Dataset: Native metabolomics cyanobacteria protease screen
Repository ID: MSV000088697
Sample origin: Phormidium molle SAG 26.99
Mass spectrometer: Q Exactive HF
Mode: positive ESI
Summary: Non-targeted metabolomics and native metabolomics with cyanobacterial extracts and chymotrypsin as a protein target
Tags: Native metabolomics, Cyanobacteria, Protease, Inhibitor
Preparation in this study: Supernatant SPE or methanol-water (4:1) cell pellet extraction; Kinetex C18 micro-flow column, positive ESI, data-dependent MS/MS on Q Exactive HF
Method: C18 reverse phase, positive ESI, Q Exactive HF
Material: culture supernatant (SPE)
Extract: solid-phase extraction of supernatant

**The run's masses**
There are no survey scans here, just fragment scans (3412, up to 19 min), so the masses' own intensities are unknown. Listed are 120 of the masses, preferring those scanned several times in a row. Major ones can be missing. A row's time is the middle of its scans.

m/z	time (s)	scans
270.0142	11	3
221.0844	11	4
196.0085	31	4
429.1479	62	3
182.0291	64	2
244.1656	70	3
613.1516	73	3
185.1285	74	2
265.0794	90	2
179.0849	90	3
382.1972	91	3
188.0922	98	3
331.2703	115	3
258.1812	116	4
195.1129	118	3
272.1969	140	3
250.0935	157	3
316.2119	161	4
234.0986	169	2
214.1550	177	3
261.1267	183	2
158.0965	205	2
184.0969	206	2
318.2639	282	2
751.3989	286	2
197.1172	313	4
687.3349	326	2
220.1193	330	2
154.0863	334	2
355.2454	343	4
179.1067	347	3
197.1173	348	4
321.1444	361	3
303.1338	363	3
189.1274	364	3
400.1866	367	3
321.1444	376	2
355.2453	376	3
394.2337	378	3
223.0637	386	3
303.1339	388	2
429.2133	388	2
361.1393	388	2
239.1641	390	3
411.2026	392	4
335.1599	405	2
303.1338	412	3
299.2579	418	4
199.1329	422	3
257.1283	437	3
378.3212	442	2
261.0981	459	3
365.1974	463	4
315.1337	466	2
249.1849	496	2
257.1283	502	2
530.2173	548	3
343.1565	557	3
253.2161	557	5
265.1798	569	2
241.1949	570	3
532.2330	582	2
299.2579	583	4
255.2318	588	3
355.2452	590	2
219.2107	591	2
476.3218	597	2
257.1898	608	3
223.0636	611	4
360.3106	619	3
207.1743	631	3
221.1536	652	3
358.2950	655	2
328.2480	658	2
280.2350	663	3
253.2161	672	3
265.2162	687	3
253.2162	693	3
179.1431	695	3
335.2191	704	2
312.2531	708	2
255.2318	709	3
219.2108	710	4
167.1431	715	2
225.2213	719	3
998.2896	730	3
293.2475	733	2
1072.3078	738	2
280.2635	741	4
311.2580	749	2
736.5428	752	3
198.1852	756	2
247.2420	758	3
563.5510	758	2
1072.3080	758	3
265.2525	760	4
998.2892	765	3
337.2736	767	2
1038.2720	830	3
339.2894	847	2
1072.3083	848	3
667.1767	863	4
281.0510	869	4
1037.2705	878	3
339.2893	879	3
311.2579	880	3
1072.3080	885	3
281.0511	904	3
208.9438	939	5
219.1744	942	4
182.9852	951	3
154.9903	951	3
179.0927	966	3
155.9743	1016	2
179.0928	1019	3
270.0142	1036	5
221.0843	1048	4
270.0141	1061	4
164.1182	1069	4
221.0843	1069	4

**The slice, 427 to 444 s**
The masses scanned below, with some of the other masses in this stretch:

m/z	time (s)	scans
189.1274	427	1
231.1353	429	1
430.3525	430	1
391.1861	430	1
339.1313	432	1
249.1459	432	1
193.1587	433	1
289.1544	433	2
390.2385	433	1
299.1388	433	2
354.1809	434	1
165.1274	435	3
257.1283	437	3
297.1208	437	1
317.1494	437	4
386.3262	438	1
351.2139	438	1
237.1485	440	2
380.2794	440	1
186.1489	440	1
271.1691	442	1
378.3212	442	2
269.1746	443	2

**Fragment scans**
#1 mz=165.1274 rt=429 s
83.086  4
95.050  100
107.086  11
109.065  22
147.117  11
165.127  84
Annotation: Peaks explained: 147.117 C11H15+, 109.065 C7H9O+, 95.050 C6H7O+. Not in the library, but it fragments like Cashmeran (CC1C(C)(C)C2=C(C(=O)CCC2)C1(C)C) offset by -42.0470 = -C3H6. Likely C11H16O, observed as [M+H]+. The scaffold is a hypothesis.

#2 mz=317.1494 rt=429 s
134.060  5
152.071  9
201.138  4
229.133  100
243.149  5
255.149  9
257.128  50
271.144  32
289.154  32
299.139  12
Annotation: Assigned ions: 257.128 C15H17N2O2+, 229.133 C14H17N2O+. C17H21N2O4+; most likely C17H20N2O4 as [M+H]+. No structure assigned. Class: Tetrapyrroles and derivatives.
Possible structures for C17H20N2O4 [M+H]+ (probability): 11% CCC1=C(C)C(=O)NC1=Cc1[nH]c(C=O)c(CCC(=O)O)c1C (in silico); 5% CCC1=C(C)C(=Cc2[nH]c(C=O)c(CCC(=O)O)c2C)NC1=O (in silico); 84% none of these

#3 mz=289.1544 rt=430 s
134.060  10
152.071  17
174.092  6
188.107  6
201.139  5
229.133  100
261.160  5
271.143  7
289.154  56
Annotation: Peaks explained: 229.133 C14H17N2O+, 152.071 C8H10NO2+. Ion formula C16H21N2O3+; adduct and structure open.

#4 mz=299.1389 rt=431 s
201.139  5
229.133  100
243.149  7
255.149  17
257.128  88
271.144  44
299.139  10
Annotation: Assigned ions: 257.128 C15H17N2O2+, 229.133 C14H17N2O+. Ion formula C17H19N2O3+; adduct and structure open.

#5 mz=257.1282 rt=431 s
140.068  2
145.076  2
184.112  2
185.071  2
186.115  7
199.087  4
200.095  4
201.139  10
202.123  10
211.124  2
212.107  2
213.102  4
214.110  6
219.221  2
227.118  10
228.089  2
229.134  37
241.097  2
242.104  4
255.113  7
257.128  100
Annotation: Ion formula C15H17N2O2+; adduct and structure open. Possibly formed in the source.

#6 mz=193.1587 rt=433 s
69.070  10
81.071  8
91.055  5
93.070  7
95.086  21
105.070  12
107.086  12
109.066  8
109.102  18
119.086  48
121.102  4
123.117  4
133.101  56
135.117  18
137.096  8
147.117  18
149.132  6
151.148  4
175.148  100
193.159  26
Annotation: Assigned ions: 175.148 C13H19+, 147.117 C11H15+, 135.117 C10H15+, 133.101 C10H13+, 119.086 C9H11+, 95.086 C7H11+. Ion formula C13H21O+; adduct and structure open.

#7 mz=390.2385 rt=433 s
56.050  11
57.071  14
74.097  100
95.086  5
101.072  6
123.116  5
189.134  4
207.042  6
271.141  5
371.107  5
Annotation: Assigned product ions: 74.097 C4H12N+, 57.071 C4H9+, 56.050 C3H6N+. Ion formula probably C21H32N3O4+.

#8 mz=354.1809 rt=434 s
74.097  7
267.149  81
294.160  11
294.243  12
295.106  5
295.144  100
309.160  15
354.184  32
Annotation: Peaks explained: 309.160 C19H21N2O2+, 295.144 C18H19N2O2+, 267.149 C17H19N2O+. Ion formula probably C20H24N3O3+.

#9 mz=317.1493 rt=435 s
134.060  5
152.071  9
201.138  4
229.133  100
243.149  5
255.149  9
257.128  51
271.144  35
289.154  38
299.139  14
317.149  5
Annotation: Fragment formulas: 257.128 C15H17N2O2+, 229.133 C14H17N2O+. C17H21N2O4+; most likely C17H20N2O4 as [M+H]+. No structure assigned. Class: Tetrapyrroles and derivatives.
Possible structures for C17H20N2O4 [M+H]+ (probability): 11% CCC1=C(C)C(=O)NC1=Cc1[nH]c(C=O)c(CCC(=O)O)c1C (in silico); 5% CCC1=C(C)C(=Cc2[nH]c(C=O)c(CCC(=O)O)c2C)NC1=O (in silico); 84% none of these

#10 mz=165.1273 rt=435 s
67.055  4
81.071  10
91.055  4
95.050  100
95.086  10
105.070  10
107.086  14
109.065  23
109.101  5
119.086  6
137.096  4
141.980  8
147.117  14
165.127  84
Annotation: Fragment formulas: 109.065 C7H9O+, 95.050 C6H7O+. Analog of Cashmeran (CC1C(C)(C)C2=C(C(=O)CCC2)C1(C)C); mass difference -42.0470, -C3H6. So [M+H]+ of C11H16O. The link is tentative.

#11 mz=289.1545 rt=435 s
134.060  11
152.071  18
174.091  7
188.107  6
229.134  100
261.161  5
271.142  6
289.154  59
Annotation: Fragments: 229.134 C14H17N2O+, 152.071 C8H10NO2+, 134.060 C8H8NO+. Ion formula C16H21N2O3+; adduct and structure open.

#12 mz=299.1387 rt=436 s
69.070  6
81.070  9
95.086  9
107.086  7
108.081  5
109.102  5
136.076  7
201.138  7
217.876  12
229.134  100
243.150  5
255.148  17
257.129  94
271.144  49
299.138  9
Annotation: Ion formula C17H19N2O3+; adduct and structure open.

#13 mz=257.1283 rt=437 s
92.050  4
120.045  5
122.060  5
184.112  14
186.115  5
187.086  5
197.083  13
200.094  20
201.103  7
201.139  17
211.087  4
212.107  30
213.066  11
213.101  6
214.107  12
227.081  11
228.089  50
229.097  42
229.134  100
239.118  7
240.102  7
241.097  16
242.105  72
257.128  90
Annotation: Fragments: 229.134 C14H17N2O+, 229.097 C13H13N2O2+, 212.107 C14H14NO+. Ion formula C15H17N2O2+; adduct and structure open. Possibly formed in the source.

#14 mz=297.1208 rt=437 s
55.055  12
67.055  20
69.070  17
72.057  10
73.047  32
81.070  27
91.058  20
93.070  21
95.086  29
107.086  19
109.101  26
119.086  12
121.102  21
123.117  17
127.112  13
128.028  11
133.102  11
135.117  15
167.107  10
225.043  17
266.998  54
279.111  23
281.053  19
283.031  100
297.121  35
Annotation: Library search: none. No confident formula. Mass differences fit H2O to 279.111. Fragments with one fitting formula: 121.102 C9H13+, 109.101 C8H13+, 95.086 C7H11+, 93.070 C7H9+, 81.070 C6H9+.

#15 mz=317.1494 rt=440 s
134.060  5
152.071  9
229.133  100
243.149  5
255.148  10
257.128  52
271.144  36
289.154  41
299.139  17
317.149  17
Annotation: Fragments: 271.144 C16H19N2O2+, 257.128 C15H17N2O2+, 243.149 C15H19N2O+, 229.133 C14H17N2O+, 152.071 C8H10NO2+, 134.060 C8H8NO+. C17H21N2O4+; most likely C17H20N2O4 as [M+H]+. No structure assigned. Class: Tetrapyrroles and derivatives.
Possible structures for C17H20N2O4 [M+H]+ (probability): 11% CCC1=C(C)C(=O)NC1=Cc1[nH]c(C=O)c(CCC(=O)O)c1C (in silico); 5% CCC1=C(C)C(=Cc2[nH]c(C=O)c(CCC(=O)O)c2C)NC1=O (in silico); 84% none of these

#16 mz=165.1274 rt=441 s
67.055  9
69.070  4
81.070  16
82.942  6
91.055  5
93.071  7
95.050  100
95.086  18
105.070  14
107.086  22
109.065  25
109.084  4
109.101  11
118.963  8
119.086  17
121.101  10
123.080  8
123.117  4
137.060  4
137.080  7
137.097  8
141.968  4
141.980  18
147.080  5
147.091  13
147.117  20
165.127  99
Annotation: Fragments: 109.065 C7H9O+, 107.086 C8H11+, 95.050 C6H7O+. Ion formula C11H17O+; adduct and structure open.

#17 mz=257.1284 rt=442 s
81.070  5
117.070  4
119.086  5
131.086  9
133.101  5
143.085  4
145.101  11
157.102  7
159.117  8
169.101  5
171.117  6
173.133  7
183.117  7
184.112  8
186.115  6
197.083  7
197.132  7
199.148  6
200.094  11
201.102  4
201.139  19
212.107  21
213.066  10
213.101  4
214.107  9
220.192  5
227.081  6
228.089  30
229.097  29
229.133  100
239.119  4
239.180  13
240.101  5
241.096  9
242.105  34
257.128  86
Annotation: Ion formula C15H17N2O2+; adduct and structure open. Possibly formed in the source.

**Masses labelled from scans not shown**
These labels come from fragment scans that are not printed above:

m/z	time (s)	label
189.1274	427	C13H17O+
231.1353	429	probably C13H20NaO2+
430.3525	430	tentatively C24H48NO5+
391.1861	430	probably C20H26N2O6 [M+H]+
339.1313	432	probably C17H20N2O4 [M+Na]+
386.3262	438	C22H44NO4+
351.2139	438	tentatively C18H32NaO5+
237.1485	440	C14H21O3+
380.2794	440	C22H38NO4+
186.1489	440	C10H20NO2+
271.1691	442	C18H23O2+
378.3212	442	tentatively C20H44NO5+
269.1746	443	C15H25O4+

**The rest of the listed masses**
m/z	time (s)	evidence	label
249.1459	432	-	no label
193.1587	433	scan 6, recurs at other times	C13H21O+ (perhaps background, or a peak's tail)
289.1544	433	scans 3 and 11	C16H21N2O3+
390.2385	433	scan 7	tentatively C21H32N3O4+
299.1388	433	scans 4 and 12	C17H19N2O3+
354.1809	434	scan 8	tentatively C20H24N3O3+
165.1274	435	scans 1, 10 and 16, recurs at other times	probably C11H16O [M+H]+ (perhaps background, or a peak's tail)
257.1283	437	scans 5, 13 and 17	C15H17N2O2+
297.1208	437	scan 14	no label
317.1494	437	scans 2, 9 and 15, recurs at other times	probably C17H20N2O4 [M+H]+ (perhaps background, or a peak's tail)